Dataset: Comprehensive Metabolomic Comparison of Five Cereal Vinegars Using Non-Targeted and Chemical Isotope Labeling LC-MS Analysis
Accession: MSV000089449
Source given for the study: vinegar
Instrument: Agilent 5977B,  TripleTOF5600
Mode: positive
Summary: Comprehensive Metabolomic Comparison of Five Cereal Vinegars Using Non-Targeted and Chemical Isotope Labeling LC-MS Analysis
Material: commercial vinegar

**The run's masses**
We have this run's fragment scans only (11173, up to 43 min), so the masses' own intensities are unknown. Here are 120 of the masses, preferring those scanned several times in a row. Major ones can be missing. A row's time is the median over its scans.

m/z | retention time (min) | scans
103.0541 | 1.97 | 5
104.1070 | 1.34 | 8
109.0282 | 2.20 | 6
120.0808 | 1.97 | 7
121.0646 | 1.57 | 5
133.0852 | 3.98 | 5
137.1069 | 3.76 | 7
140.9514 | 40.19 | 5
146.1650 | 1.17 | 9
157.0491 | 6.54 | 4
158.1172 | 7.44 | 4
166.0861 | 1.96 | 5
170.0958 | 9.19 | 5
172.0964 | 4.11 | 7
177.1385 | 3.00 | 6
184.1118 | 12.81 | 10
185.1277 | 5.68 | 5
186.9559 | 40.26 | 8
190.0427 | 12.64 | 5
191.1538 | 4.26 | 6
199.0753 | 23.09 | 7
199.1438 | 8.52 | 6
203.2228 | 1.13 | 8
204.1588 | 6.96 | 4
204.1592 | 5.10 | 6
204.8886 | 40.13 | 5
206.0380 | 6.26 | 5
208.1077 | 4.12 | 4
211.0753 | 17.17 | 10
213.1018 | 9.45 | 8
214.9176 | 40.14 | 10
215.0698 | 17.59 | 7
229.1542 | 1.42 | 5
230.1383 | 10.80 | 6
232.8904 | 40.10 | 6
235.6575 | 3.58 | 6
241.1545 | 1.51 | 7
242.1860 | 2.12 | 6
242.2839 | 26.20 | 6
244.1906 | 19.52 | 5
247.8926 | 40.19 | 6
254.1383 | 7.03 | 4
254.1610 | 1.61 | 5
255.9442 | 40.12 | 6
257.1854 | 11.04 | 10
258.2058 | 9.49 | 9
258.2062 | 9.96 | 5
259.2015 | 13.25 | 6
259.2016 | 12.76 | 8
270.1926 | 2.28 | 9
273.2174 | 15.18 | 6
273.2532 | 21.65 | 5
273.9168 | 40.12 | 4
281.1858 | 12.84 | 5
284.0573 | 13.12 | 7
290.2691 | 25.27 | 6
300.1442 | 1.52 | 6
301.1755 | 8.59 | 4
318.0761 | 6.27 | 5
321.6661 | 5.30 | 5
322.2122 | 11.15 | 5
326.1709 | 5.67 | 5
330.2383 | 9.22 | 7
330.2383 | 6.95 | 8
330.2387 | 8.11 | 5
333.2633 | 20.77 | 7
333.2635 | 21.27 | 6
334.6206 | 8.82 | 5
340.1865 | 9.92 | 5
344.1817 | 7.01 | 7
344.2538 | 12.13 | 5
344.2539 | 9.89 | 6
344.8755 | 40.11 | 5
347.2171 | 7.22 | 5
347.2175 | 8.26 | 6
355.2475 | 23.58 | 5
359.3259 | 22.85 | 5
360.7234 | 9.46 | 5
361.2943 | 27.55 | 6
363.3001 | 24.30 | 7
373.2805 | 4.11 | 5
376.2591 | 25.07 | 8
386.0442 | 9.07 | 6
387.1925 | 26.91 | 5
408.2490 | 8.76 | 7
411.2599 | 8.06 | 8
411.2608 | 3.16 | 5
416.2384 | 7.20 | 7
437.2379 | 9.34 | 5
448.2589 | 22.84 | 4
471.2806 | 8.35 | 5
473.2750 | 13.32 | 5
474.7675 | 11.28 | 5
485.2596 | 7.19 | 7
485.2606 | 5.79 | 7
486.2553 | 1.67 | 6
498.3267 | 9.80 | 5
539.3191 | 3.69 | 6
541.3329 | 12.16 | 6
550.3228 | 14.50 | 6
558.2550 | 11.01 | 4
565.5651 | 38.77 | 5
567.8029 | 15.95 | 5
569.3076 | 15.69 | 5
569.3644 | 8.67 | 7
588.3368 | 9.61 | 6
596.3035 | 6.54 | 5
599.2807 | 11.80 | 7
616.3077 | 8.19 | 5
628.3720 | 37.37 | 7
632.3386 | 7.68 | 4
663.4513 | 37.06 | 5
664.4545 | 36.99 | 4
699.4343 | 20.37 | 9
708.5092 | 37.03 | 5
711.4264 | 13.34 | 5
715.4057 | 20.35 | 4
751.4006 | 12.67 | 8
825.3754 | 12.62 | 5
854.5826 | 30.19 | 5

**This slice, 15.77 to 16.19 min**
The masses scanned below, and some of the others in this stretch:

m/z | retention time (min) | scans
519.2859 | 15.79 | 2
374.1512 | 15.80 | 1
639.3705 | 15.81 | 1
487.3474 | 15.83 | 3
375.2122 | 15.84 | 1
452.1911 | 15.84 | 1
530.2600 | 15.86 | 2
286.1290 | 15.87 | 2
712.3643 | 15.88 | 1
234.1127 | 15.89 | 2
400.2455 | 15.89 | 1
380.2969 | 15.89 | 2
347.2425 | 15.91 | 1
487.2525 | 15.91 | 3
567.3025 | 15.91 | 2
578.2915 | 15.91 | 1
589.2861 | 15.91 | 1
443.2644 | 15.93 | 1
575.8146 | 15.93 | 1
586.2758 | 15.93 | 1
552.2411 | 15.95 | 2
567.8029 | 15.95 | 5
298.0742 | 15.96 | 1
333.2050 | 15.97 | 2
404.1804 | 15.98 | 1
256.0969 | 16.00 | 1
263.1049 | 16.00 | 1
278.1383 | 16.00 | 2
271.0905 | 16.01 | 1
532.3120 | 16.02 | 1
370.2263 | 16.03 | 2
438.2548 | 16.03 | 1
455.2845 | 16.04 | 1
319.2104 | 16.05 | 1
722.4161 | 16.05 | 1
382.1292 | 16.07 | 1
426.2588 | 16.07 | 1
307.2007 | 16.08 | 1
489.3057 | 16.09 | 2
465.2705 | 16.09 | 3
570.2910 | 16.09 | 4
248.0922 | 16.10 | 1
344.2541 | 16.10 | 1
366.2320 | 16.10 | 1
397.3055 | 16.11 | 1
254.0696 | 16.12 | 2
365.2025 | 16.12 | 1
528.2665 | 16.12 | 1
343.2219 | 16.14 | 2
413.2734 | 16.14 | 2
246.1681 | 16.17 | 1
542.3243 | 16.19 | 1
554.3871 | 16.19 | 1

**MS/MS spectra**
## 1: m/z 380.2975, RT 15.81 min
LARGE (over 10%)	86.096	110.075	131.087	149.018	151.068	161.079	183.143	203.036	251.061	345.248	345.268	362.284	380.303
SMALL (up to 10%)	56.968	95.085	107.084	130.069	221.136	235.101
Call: Ion formula probably C22H39N2O3+. What was isolated is the M+1 isotope of that ion.

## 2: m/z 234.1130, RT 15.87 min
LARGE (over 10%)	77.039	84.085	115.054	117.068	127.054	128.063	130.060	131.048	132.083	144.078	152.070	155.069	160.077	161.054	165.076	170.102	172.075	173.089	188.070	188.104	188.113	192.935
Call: C13H16NO3+; most likely C13H15NO3 as [M+H]+. No structure assigned.

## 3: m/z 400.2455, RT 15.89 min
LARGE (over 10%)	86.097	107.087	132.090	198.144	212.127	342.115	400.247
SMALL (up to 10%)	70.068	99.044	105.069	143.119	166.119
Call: Low-mass fragments fit 143.119 C7H15N2O+, 107.087 C8H11+, 86.097 C5H12N+. Commonly read as 86.097 (leucine or isoleucine immonium), though other structures fit. No formula scored well. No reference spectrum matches.

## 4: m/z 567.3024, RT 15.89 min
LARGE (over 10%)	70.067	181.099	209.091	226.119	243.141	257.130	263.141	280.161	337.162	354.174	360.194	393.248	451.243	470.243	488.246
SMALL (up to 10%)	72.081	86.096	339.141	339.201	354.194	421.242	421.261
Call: Low-mass fragments fit 86.096 C5H12N+, 72.081 C4H10N+. No formula scored well. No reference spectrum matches.

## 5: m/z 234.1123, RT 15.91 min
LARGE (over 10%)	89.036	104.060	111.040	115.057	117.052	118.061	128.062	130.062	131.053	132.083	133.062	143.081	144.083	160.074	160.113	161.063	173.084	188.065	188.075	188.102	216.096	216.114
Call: C13H16NO3+; most likely C13H15NO3 as [M+H]+. No structure assigned. Some main peaks are unassigned, so the spectrum may be mixed.

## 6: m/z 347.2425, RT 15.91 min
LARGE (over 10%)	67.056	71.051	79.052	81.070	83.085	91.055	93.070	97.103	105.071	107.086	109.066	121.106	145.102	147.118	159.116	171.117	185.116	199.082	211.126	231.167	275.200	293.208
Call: Ion formula probably C18H35O6+.
Peak formulas, by exact mass: 81.070: C6H9+; 83.085: C6H11+; 91.055: C7H7+; 93.070: C7H9+; 105.071: C8H9+; 107.086: C8H11+; 109.066: C7H9O+; 145.102: C11H13+; 147.118: C11H15+; 159.116: C12H15+; 171.117: C13H15+; 275.200: C18H27O2+
Possible structures for C18H34O6 [M+H]+ (probability): Phloionic acid, O=C(O)CCCCCCCC(O)C(O)CCCCCCCC(=O)O 38%; other 62%

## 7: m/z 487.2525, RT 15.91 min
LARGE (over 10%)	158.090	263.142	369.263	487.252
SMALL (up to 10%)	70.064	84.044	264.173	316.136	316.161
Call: C25H35N4O6+; most likely C25H36N4O7 as [M+H-H2O]+. No structure assigned. A better scan would help confirm this.
Peak formulas, by exact mass: 70.064: C4H8N+; 84.044: C4H6NO+; 316.136: C12H20N4O6+•; 316.161: C14H24N2O6+•; 487.252: precursor

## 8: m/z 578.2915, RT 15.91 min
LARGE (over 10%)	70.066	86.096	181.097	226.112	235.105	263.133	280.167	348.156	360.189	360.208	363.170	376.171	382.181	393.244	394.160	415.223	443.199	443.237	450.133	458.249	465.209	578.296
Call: Low-mass fragments fit 86.096 C5H12N+, 70.066 C4H8N+. Commonly read as 86.096 (leucine or isoleucine immonium), though other structures fit. No formula scored well. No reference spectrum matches.

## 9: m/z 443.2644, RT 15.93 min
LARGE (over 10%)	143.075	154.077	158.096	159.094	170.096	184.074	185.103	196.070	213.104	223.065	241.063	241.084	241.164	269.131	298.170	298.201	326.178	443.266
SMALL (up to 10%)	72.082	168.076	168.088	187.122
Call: Low-mass fragments fit 170.096 C12H12N+, 72.082 C4H10N+. No formula scored well. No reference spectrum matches.

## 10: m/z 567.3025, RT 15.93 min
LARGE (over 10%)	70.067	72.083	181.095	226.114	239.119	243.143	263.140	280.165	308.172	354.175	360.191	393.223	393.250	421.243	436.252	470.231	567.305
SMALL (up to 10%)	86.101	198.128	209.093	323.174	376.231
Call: Mass differences fit C6H10O4 to 421.243. No formula scored well. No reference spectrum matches.

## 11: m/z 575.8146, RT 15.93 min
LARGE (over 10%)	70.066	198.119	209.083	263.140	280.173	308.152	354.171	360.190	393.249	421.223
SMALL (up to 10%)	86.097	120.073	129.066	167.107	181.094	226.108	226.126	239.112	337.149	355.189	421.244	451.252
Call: Low-mass fragments fit 86.097 C5H12N+, 70.066 C4H8N+. Commonly read as 70.066 (proline immonium), though other structures fit. No formula scored well. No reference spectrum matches.

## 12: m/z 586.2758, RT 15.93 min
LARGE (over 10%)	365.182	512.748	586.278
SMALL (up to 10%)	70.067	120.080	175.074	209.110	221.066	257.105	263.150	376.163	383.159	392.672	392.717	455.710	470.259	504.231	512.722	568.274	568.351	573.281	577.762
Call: No formula scored well. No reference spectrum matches.

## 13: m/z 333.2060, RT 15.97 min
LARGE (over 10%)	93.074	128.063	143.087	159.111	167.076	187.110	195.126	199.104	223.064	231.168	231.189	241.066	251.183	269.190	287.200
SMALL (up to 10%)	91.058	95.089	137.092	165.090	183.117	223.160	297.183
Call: C20H29O4+; most likely C20H28O4 as [M+H]+. No structure assigned.

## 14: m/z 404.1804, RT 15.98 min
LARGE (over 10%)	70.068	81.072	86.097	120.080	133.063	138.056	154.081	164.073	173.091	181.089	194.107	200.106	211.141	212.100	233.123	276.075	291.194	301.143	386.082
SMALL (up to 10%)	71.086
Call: Low-mass fragments fit 138.056 C7H8NO2+, 86.097 C5H12N+, 71.086 C5H11+. Commonly read as 86.097 (leucine or isoleucine immonium), though other structures fit. No formula scored well. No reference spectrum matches.

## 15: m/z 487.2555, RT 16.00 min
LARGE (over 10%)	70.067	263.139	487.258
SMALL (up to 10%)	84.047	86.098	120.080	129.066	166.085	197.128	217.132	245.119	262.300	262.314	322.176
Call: Composition C25H35N4O6+; not identified further.
Peak formulas, by exact mass: 197.128: C10H17N2O2+; 263.139: C14H19N2O3+; 487.258: precursor

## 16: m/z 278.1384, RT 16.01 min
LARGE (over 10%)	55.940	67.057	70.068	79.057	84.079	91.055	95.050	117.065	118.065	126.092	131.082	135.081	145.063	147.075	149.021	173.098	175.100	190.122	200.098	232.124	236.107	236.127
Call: C15H20NO4+; most likely C15H19NO4 as [M+H]+. No structure assigned.

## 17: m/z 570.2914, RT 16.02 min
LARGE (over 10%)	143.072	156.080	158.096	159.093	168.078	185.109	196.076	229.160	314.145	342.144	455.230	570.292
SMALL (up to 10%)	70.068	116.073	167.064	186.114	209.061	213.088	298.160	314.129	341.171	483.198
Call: C29H40N5O7+; most likely C29H39N5O7 as [M+H]+. No structure assigned.
Peak formulas, by exact mass: 156.080: C11H10N+; 158.096: C11H12N+; 196.076: C13H10NO+; 209.061: C14H9O2+; 213.088: C9H13N2O4+; 229.160: C16H21O+; 314.145: C12H20N5O5+; 341.171: C16H25N2O6+; 342.144: C18H20N3O4+; 455.230: C24H31N4O5+; 483.198: C25H29N3O7+•; 570.292: precursor

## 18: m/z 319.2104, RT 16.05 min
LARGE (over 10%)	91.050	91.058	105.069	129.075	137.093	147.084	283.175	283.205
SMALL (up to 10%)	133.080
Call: Candidate ion formulas, none certain: C20H31OS+, score 0.30. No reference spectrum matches.

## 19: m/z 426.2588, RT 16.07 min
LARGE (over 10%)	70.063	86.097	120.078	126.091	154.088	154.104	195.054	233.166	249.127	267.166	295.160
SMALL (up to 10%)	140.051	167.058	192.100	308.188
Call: Low-mass fragments fit 154.088 C8H12NO2+, 86.097 C5H12N+. Commonly read as 86.097 (leucine or isoleucine immonium), though other structures fit. No formula scored well. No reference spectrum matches.

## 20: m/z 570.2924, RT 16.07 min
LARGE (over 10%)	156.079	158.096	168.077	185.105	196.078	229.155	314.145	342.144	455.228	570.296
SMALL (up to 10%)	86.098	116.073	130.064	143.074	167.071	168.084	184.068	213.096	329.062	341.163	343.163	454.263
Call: C29H40N5O7+; most likely C29H39N5O7 as [M+H]+. No structure assigned.
Peak formulas, by exact mass: 86.098: C5H12N+; 158.096: C11H12N+; 167.071: C9H11O3+; 168.077: C7H10N3O2+; 213.096: C7H17O7+; 229.155: C11H21N2O3+; 314.145: C12H20N5O5+; 342.144: C18H20N3O4+; 343.163: C14H23N4O6+; 455.228: C24H31N4O5+; 570.296: precursor

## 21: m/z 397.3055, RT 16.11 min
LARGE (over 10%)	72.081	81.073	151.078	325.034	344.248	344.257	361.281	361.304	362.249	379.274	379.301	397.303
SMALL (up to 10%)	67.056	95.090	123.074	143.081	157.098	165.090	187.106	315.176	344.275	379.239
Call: Ion formula probably C22H41N2O4+. This spectrum alone may not be enough to confirm it.

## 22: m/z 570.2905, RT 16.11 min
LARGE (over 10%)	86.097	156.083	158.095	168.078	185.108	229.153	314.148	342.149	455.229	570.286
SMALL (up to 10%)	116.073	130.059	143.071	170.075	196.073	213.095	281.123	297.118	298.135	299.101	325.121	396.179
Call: C29H40N5O7+; most likely C29H39N5O7 as [M+H]+. No structure assigned.
Peak formulas, by exact mass: 86.097: C5H12N+; 143.071: C7H11O3+; 185.108: C12H13N2+; 297.118: C12H17N4O5+; 342.149: C20H22O5+•; 455.229: C24H31N4O5+

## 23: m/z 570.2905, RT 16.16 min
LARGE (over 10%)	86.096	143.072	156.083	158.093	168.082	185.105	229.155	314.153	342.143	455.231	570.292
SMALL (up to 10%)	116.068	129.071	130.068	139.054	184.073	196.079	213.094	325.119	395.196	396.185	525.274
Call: C29H40N5O7+; most likely C29H39N5O7 as [M+H]+. No structure assigned.
Peak formulas, by exact mass: 86.096: C5H12N+; 143.072: C10H9N+•; 158.093: C6H12N3O2+; 229.155: C11H21N2O3+; 325.119: C18H17N2O4+; 455.231: C24H31N4O5+; 570.292: precursor

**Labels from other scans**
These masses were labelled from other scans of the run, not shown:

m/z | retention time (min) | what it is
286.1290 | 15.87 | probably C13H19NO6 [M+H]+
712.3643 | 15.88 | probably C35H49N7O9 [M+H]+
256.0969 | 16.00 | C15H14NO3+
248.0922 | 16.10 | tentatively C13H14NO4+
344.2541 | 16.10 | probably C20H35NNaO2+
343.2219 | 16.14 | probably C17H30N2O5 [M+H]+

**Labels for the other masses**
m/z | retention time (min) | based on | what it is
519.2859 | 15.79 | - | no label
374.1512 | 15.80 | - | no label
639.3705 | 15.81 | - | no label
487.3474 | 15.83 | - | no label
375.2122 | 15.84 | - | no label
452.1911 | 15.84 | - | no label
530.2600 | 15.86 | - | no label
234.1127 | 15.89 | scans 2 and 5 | probably C13H15NO3 [M+H]+
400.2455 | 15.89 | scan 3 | no label
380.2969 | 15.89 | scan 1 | perhaps an isotope peak of C22H39N2O3+
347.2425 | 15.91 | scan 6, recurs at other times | tentatively C18H35O6+ (perhaps background, or a peak's tail)
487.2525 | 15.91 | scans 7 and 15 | probably C25H36N4O7 [M+H-H2O]+
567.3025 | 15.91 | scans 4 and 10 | no label
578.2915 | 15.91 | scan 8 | no label
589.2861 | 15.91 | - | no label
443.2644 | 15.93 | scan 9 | no label
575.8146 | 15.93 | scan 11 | no label
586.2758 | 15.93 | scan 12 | no label
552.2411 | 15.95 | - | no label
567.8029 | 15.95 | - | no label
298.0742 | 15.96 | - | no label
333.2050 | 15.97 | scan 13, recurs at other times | probably C20H28O4 [M+H]+ (perhaps background, or a peak's tail)
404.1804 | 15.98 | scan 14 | no label
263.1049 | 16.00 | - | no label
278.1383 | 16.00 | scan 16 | probably C15H19NO4 [M+H]+
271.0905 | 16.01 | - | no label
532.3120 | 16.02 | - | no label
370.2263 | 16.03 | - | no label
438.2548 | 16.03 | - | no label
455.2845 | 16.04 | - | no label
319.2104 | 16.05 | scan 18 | no label
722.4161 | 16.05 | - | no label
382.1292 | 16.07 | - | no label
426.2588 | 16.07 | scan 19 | no label
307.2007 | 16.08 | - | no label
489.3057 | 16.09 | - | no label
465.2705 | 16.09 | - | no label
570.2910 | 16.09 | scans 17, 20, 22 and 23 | probably C29H39N5O7 [M+H]+
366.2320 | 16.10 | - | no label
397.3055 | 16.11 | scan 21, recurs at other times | tentatively C22H41N2O4+ (perhaps background, or a peak's tail)
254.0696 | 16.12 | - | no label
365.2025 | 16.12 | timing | probably [M+Na]+ of the molecule that gives 343.2219 (C17H30N2O5)
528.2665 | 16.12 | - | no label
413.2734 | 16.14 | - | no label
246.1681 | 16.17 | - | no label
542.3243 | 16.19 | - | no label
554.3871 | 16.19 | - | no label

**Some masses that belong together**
- At 16.14 min, 2 masses probably come from one molecule, C17H30N2O5: 343.2219 [M+H]+ and 365.2025 [M+Na]+.